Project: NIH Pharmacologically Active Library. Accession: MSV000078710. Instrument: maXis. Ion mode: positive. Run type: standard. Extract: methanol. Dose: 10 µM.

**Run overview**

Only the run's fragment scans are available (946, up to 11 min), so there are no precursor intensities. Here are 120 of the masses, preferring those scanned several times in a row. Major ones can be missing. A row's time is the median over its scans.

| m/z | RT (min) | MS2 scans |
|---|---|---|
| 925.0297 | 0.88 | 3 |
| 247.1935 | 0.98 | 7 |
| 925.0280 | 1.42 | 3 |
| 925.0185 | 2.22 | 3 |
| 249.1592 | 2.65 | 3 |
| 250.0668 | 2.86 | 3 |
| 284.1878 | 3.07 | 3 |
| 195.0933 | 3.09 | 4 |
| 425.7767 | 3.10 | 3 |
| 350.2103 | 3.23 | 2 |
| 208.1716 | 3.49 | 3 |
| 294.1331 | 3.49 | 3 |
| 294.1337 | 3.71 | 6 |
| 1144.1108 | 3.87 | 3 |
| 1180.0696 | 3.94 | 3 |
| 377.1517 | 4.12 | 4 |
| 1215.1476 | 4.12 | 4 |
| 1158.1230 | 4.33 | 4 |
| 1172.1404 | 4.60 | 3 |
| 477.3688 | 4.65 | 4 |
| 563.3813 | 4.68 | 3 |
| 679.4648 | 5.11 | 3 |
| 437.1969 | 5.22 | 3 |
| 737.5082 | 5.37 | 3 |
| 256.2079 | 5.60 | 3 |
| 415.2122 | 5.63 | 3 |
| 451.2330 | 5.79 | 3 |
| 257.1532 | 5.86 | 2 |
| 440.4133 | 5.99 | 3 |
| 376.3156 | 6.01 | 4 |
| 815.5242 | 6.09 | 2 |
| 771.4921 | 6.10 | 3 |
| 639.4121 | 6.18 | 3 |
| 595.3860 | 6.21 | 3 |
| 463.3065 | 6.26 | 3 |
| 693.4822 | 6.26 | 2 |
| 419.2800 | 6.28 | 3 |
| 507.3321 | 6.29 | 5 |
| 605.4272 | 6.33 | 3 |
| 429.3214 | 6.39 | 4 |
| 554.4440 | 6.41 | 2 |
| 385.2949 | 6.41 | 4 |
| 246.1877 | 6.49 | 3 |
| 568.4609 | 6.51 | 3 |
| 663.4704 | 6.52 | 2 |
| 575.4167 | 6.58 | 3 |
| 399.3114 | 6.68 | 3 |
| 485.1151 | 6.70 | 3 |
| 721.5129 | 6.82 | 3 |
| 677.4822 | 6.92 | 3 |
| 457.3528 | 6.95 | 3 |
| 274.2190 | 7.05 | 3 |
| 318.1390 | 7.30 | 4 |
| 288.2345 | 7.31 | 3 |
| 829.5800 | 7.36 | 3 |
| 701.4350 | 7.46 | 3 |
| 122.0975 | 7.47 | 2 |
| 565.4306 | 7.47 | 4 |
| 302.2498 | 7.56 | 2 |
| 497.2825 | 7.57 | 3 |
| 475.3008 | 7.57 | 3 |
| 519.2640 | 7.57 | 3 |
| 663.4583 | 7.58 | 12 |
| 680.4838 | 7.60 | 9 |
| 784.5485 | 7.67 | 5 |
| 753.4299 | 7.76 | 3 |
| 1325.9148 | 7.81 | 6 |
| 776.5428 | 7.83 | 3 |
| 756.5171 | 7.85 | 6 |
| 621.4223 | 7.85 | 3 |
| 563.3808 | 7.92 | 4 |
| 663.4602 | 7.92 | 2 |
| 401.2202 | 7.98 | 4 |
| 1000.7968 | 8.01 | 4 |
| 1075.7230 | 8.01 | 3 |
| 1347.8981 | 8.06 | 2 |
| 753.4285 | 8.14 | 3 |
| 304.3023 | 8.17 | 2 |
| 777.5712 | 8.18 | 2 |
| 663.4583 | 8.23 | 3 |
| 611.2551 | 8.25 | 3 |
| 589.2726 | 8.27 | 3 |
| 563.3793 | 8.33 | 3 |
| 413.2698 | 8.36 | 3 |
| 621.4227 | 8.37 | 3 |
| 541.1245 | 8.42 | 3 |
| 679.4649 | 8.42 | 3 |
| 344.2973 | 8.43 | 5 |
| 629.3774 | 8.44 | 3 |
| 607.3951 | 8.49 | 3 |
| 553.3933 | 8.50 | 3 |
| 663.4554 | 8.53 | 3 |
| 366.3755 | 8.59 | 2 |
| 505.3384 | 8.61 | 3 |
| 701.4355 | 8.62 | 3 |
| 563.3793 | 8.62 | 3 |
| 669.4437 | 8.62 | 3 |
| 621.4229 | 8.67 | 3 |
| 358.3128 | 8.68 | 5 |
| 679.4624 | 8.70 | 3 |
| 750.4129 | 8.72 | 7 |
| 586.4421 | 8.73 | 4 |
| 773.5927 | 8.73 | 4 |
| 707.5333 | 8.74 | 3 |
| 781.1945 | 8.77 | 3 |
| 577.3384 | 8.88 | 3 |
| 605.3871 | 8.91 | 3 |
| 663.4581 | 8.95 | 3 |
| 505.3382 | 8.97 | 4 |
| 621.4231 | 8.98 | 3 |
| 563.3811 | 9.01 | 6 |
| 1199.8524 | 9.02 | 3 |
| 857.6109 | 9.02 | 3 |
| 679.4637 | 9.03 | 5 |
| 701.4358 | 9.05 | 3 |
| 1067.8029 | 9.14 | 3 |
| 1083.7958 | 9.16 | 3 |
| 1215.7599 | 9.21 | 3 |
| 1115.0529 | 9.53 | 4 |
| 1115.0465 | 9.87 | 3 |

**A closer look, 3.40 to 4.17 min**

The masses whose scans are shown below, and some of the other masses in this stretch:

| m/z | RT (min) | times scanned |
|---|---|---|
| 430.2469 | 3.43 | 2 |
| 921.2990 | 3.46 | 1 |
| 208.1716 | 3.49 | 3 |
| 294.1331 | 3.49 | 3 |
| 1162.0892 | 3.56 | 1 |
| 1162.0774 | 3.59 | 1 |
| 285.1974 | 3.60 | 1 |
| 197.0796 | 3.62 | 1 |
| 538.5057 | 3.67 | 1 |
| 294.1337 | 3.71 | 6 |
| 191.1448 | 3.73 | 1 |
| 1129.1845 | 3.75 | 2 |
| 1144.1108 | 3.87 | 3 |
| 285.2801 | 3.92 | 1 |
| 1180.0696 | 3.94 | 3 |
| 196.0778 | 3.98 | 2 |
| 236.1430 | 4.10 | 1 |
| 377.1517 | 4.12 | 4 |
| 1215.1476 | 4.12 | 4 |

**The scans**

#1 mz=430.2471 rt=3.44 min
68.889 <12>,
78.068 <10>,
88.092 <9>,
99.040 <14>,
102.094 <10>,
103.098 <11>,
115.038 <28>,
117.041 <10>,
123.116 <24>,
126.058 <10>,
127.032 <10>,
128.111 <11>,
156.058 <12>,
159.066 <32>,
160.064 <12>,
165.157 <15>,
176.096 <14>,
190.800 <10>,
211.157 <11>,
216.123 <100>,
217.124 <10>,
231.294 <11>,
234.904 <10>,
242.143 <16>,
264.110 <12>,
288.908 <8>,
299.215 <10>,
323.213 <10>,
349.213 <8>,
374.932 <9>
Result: [M+H]+ of C21H35NO8, probably COC(=O)CCC(=O)OCCN1C(C)(C)CC(OC(=O)CCC(=O)OC)CC1(C)C. A better scan would help confirm this. Estimated probability 0.73.
Possible structures for C21H35NO8 [M+H]+ (probability): COC(=O)CCC(=O)OCCN1C(C)(C)CC(OC(=O)CCC(=O)OC)CC1(C)C, p=73%; none of these, p=27%
Peak assignments: 115.038: C5H7O3+ (piece *C(=O)CCC(=O)OC); 123.116: C9H15+; 159.066: C7H11O4+ (piece *CCOC(=O)CCC(=O)OC); 216.123: C10H18NO4+; 264.110: C10H18NO7+

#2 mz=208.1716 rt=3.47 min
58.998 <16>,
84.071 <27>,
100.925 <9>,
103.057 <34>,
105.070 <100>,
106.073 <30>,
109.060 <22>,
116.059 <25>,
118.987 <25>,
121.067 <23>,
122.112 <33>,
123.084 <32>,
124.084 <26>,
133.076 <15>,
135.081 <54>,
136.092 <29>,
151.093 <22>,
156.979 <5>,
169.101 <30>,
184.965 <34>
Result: Ion formula probably C13H22NO+. Some main peaks are unassigned, so the spectrum may be mixed.

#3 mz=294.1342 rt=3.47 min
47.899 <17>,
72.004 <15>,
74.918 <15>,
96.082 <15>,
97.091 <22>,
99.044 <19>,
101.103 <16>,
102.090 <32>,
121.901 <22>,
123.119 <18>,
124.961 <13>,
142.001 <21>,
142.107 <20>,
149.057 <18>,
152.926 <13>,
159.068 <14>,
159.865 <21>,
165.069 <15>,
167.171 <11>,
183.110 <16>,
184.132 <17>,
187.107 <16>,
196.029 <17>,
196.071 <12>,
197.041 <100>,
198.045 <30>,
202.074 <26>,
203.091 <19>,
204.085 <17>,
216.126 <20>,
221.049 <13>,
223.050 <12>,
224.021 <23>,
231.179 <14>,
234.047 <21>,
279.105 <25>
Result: Ion formula probably C19H20NS+. A better scan would help confirm this. Some main peaks are unassigned, so the spectrum may be mixed.

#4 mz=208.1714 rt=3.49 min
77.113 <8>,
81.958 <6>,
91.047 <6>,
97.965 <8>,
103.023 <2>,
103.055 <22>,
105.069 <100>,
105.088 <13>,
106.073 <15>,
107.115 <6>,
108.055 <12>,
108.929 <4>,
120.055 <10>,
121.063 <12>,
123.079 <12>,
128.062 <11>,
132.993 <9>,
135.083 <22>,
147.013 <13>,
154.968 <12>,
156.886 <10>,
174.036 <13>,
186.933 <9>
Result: Ion formula probably C13H22NO+. Estimated probability 0.80.
Peak assignments: 103.055: C8H7+; 105.069: C8H9+; 121.063: C8H9O+ (loss of C5H13N); 123.079: C8H11O+ (loss of C5H11N)

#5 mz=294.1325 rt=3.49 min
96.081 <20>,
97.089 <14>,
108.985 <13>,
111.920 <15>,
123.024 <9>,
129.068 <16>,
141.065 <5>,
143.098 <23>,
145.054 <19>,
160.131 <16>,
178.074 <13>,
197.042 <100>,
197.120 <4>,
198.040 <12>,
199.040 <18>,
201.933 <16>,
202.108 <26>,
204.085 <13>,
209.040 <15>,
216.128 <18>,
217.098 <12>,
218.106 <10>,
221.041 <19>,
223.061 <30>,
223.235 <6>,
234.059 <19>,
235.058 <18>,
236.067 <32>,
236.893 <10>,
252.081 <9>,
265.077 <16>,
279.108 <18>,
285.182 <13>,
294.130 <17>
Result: Tentatively pimethixene, CN1CCC(=C2c3ccccc3Sc3ccccc32)CC1 (C19H19NS, [M+H]+). Estimated probability 0.58. Class: Benzothiazepines.
Possible structures for C19H19NS [M+H]+ (probability): pimethixene, CN1CCC(=C2c3ccccc3Sc3ccccc32)CC1, p=58%; 1-methyl-3-(thioxanthen-9-ylidenemethyl)pyrrolidine, CN1CCC(C=C2c3ccccc3Sc3ccccc32)C1, p=3%; none of these, p=39%
Peak assignments: 96.081: C6H10N+; 129.068: C10H9+; 197.042: C13H9S+ (loss of C6H11N); 204.085: C12H14NS+ (loss of C7H6); 209.040: C14H9S+ (loss of C5H11N); 217.098: C17H13+ (loss of C2H7NS); 221.041: C15H9S+ (loss of C4H11N); 235.058: C16H11S+ (loss of C3H9N); 252.081: C16H14NS+ (loss of C3H6); 294.130: precursor

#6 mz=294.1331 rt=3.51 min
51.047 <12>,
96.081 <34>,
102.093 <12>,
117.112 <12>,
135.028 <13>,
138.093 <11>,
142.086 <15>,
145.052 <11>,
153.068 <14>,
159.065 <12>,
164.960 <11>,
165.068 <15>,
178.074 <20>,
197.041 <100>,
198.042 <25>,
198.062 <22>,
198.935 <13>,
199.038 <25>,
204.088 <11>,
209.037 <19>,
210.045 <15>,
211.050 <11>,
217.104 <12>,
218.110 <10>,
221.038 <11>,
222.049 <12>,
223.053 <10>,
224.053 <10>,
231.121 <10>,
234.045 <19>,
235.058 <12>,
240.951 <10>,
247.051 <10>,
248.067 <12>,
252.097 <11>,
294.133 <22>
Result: Tentatively pimethixene, CN1CCC(=C2c3ccccc3Sc3ccccc32)CC1 (C19H19NS, [M+H]+). Some main peaks are unassigned, so the spectrum may be mixed.

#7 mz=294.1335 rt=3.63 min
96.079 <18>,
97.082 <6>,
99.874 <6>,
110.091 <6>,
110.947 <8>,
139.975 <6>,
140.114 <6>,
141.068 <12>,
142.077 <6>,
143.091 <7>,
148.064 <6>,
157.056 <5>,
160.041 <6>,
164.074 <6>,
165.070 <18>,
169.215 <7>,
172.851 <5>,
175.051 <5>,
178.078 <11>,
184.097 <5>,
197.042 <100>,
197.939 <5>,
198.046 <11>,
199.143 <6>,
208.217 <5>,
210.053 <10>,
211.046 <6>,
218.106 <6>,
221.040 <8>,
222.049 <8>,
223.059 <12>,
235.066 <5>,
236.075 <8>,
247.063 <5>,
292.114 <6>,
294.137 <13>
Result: Tentatively pimethixene, CN1CCC(=C2c3ccccc3Sc3ccccc32)CC1 (C19H19NS, [M+H]+). Estimated probability 0.58. Class: Benzothiazepines.
Possible structures for C19H19NS [M+H]+ (probability): pimethixene, CN1CCC(=C2c3ccccc3Sc3ccccc32)CC1, p=58%; 1-methyl-3-(thioxanthen-9-ylidenemethyl)pyrrolidine, CN1CCC(C=C2c3ccccc3Sc3ccccc32)C1, p=5%; none of these, p=37%
Peak assignments: 96.079: C6H10N+; 141.068: C11H9+; 165.070: C13H9+; 197.042: C13H9S+ (loss of C6H11N); 221.040: C15H9S+ (loss of C4H11N); 223.059: C15H11S+ (loss of C4H9N)

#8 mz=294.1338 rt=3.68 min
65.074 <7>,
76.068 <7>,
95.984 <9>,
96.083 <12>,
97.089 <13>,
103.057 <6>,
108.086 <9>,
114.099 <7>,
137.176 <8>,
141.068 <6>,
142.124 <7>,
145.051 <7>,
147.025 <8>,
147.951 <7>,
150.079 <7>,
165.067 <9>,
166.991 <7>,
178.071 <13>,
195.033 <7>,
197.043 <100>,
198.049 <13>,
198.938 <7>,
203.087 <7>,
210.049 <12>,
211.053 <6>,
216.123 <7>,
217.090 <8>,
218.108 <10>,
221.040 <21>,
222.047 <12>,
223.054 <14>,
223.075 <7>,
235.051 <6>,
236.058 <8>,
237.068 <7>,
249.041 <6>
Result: Tentatively pimethixene, CN1CCC(=C2c3ccccc3Sc3ccccc32)CC1 (C19H19NS, [M+H]+). Estimated probability 0.58.
Possible structures for C19H19NS [M+H]+ (probability): pimethixene, CN1CCC(=C2c3ccccc3Sc3ccccc32)CC1, p=58%; 1-methyl-3-(thioxanthen-9-ylidenemethyl)pyrrolidine, CN1CCC(C=C2c3ccccc3Sc3ccccc32)C1, p=5%; none of these, p=37%
Peak assignments: 103.057: C5H11S+; 141.068: C11H9+; 147.025: C9H7S+; 197.043: C13H9S+ (loss of C6H11N); 203.087: C13H15S+ (loss of C6H5N); 221.040: C15H9S+ (loss of C4H11N); 223.054: C15H11S+ (loss of C4H9N)

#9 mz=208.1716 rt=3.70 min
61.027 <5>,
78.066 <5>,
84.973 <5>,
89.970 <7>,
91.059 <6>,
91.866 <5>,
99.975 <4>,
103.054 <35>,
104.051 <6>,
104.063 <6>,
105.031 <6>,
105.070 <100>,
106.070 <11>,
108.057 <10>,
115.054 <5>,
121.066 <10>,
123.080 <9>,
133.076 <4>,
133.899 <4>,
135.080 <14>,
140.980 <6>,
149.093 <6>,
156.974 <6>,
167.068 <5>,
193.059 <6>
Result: Ion formula C13H22NO+; adduct and structure open. Estimated probability 0.97.
Peak assignments: 103.054: C8H7+; 104.051: C7H6N+; 105.070: C8H9+; 121.066: C8H9O+ (loss of C5H13N); 123.080: C8H11O+ (loss of C5H11N); 135.080: C9H11O+ (loss of C4H11N)

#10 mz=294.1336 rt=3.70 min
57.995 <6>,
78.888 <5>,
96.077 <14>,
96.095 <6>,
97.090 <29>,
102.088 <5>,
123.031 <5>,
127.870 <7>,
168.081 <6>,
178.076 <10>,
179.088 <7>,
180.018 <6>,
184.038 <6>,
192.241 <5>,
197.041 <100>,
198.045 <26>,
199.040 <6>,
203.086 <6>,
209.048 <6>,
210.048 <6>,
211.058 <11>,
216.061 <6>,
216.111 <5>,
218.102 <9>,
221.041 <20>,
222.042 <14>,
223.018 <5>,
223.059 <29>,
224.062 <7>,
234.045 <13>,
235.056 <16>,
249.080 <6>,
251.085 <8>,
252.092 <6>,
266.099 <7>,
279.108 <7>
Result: Tentatively pimethixene, CN1CCC(=C2c3ccccc3Sc3ccccc32)CC1 (C19H19NS, [M+H]+). Estimated probability 0.58. Class: Benzothiazepines.
Possible structures for C19H19NS [M+H]+ (probability): pimethixene, CN1CCC(=C2c3ccccc3Sc3ccccc32)CC1, p=58%; 1-methyl-3-(thioxanthen-9-ylidenemethyl)pyrrolidine, CN1CCC(C=C2c3ccccc3Sc3ccccc32)C1, p=5%; none of these, p=37%
Peak assignments: 168.081: C12H10N+; 179.088: C11H15S+; 197.041: C13H9S+ (loss of C6H11N); 211.058: C14H11S+ (loss of C5H9N); 221.041: C15H9S+ (loss of C4H11N); 223.059: C15H11S+ (loss of C4H9N); 235.056: C16H11S+ (loss of C3H9N); 266.099: C17H16NS+ (loss of C2H4)

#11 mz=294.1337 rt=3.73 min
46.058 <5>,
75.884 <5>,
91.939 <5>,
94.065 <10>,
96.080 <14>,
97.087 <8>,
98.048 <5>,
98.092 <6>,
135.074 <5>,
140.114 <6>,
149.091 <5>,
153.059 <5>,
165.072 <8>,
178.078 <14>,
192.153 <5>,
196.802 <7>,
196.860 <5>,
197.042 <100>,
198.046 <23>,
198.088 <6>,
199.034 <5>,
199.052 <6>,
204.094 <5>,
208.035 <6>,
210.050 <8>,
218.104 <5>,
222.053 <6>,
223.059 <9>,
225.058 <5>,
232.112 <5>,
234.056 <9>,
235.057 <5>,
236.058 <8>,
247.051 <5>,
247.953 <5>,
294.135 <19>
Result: Tentatively pimethixene, CN1CCC(=C2c3ccccc3Sc3ccccc32)CC1 (C19H19NS, [M+H]+). Estimated probability 0.58. Class: Benzothiazepines.
Possible structures for C19H19NS [M+H]+ (probability): pimethixene, CN1CCC(=C2c3ccccc3Sc3ccccc32)CC1, p=58%; 1-methyl-3-(thioxanthen-9-ylidenemethyl)pyrrolidine, CN1CCC(C=C2c3ccccc3Sc3ccccc32)C1, p=5%; none of these, p=37%
Peak assignments: 94.065: C6H8N+; 96.080: C6H10N+; 165.072: C10H13S+; 197.042: C13H9S+ (loss of C6H11N); 223.059: C15H11S+ (loss of C4H9N); 232.112: C17H14N+ (loss of C2H6S); 235.057: C16H11S+ (loss of C3H9N)

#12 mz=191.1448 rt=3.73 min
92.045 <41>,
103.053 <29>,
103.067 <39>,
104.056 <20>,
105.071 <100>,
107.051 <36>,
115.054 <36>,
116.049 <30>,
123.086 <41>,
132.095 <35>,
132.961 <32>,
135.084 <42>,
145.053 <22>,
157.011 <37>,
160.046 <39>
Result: Ion formula probably C13H19O+. This ion alone may not settle the call. Some main peaks are unassigned, so the spectrum may be mixed.

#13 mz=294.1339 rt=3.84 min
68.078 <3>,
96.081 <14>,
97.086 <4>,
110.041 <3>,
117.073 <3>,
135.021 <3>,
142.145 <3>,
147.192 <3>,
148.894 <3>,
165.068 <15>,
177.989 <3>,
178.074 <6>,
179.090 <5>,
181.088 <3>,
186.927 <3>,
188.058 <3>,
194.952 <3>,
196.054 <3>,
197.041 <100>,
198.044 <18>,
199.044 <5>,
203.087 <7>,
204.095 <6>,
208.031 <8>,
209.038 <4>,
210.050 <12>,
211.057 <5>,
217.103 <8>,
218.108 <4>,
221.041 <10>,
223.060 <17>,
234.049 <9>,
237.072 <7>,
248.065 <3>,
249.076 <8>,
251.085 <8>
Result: [M+H]+ of C19H19NS, probably pimethixene, CN1CCC(=C2c3ccccc3Sc3ccccc32)CC1. Estimated probability 0.81. Class: Benzothiazepines.
Possible structures (probability): pimethixene, CN1CCC(=C2c3ccccc3Sc3ccccc32)CC1 as [M+H]+, p=81%; CN1CCC(=C2c3ccccc3C=Cc3sccc32)CC1 as [M+H]+, p=5%; 9-(1-methylpiperidin-4-yl)thioxanthen-9-ol, CN1CCC(C2(O)c3ccccc3Sc3ccccc32)CC1 as [M+H-H2O]+, p=4%; none of these, p=10%
Peak assignments: 96.081: C6H10N+; 165.068: C13H9+; 179.090: C11H15S+; 197.041: C13H9S+ (loss of C6H11N); 211.057: C14H11S+ (loss of C5H9N); 221.041: C15H9S+ (loss of C4H11N); 237.072: C16H13S+ (loss of C3H7N); 251.085: C17H15S+ (loss of C2H5N)

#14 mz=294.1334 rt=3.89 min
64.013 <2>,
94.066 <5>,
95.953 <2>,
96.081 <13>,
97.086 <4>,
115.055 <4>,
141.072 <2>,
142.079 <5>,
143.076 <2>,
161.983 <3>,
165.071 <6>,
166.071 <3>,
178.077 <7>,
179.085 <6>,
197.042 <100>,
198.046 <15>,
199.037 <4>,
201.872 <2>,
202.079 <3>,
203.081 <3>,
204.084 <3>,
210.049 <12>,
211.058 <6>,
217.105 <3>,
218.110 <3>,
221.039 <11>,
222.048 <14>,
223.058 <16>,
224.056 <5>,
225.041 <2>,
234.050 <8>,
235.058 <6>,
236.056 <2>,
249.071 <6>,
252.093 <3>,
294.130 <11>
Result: [M+H]+ of C19H19NS, probably pimethixene, CN1CCC(=C2c3ccccc3Sc3ccccc32)CC1. Estimated probability 0.80. Class: Benzothiazepines.
Possible structures (probability): pimethixene, CN1CCC(=C2c3ccccc3Sc3ccccc32)CC1 as [M+H]+, p=80%; CN1CCC(=C2c3ccccc3C=Cc3sccc32)CC1 as [M+H]+, p=5%; 9-(1-methylpiperidin-4-yl)thioxanthen-9-ol, CN1CCC(C2(O)c3ccccc3Sc3ccccc32)CC1 as [M+H-H2O]+, p=4%; none of these, p=11%
Peak assignments: 94.066: C6H8N+; 96.081: C6H10N+; 179.085: C14H11+; 197.042: C13H9S+ (loss of C6H11N); 211.058: C14H11S+ (loss of C5H9N); 221.039: C15H9S+ (loss of C4H11N); 223.058: C15H11S+ (loss of C4H9N); 235.058: C16H11S+ (loss of C3H9N); 249.071: C17H13S+ (loss of C2H7N); 294.130: precursor

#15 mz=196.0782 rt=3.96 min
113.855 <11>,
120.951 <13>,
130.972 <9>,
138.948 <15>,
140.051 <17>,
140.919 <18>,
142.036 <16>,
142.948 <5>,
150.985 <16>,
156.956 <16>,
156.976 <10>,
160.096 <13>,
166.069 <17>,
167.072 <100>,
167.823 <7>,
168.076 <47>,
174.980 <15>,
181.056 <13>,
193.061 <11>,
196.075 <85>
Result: Ion formula probably C13H10NO+. A better scan would help confirm this.

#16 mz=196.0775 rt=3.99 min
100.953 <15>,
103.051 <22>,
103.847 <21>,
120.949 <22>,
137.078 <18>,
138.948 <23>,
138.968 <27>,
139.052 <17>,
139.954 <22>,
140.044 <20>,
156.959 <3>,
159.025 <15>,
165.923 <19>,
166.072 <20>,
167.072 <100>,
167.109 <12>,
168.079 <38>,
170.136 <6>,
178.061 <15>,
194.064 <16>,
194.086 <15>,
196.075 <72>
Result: Ion formula probably C13H10NO+. Some main peaks are unassigned, so the spectrum may be mixed.

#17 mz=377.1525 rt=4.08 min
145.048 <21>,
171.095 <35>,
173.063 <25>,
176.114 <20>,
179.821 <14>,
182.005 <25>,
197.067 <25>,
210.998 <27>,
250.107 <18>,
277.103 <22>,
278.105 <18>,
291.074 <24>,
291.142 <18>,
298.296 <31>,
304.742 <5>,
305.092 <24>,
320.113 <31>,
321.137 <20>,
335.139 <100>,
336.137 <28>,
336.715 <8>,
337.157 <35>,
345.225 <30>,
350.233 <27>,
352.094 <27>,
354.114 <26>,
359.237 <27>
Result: [M+H]+ of C22H20N2O4, probably CCc1cc2c(=O)c(-c3nc4ccccc4n3C)c(C)oc2cc1OC(C)=O.

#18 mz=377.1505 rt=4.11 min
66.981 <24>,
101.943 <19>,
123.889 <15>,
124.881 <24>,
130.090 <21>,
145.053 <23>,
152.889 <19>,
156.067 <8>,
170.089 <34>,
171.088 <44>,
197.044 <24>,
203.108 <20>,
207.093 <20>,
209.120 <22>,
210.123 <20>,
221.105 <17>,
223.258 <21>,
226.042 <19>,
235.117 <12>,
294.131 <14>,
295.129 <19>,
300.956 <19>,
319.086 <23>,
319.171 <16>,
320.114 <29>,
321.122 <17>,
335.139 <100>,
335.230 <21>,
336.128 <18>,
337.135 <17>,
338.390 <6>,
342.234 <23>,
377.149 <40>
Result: Tentatively CCc1cc2c(=O)c(-c3nc4ccccc4n3C)c(C)oc2cc1OC(C)=O (C22H20N2O4, [M+H]+). Estimated probability 0.60.
Possible structures for C22H20N2O4 [M+H]+ (probability): CCc1cc2c(=O)c(-c3nc4ccccc4n3C)c(C)oc2cc1OC(C)=O, p=60%; none of these, p=40%
Peak assignments: 203.108: C13H15O2+; 207.093: C14H11N2+; 295.129: C19H19O3+ (loss of C3H2N2O); 321.122: C19H17N2O3+ (loss of C3H4O); 335.139: C20H19N2O3+ (loss of C2H2O); 377.149: precursor

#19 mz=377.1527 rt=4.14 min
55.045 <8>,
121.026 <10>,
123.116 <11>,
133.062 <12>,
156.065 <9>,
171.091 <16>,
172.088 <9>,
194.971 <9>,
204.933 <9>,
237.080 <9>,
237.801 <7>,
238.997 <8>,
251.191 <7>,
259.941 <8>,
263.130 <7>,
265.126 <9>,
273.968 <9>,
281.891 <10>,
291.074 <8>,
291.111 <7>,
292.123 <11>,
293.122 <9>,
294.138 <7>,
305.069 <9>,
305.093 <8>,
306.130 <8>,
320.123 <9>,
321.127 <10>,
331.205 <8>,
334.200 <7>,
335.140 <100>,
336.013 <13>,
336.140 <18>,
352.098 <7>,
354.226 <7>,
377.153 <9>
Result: [M+H]+ of C22H20N2O4, probably CCc1cc2c(=O)c(-c3nc4ccccc4n3C)c(C)oc2cc1OC(C)=O. Estimated probability 0.83.
Possible structures for C22H20N2O4 [M+H]+ (probability): CCc1cc2c(=O)c(-c3nc4ccccc4n3C)c(C)oc2cc1OC(C)=O, p=83%; none of these, p=17%
Peak assignments: 121.026: C2H5N2O4+; 156.065: C7H10NO3+; 171.091: C11H11N2+; 291.074: C17H11N2O3+ (loss of C5H10O); 291.111: C18H15N2O2+ (loss of C4H6O2); 305.093: C18H13N2O3+ (loss of C4H8O); 320.123: C20H18NO3+ (loss of C2H3NO); 335.140: C20H19N2O3+ (loss of C2H2O)

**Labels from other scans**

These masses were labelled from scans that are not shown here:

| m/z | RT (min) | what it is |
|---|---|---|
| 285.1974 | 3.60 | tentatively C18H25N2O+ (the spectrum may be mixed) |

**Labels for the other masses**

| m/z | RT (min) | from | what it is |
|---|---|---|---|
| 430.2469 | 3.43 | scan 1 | likely COC(=O)CCC(=O)OCCN1C(C)(C)CC(OC(=O)CCC(=O)OC)CC1(C)C, C21H35NO8 [M+H]+, usually a lab contaminant |
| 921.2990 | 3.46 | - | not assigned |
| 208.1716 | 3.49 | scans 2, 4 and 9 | tentatively C13H22NO+ (the spectrum may be mixed) |
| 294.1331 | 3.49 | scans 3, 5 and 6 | tentatively pimethixene, C19H19NS [M+H]+ |
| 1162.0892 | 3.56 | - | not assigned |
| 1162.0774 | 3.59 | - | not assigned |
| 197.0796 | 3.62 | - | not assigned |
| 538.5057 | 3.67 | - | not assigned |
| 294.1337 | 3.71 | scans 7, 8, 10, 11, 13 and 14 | likely pimethixene, C19H19NS [M+H]+ |
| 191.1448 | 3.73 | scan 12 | tentatively C13H19O+ (the spectrum may be mixed) |
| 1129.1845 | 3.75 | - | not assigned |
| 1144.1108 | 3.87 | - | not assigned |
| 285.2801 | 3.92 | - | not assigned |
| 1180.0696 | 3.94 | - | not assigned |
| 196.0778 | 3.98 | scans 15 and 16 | tentatively C13H10NO+ |
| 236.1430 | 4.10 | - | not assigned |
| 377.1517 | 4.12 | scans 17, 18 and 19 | likely CCc1cc2c(=O)c(-c3nc4ccccc4n3C)c(C)oc2cc1OC(C)=O, C22H20N2O4 [M+H]+ |
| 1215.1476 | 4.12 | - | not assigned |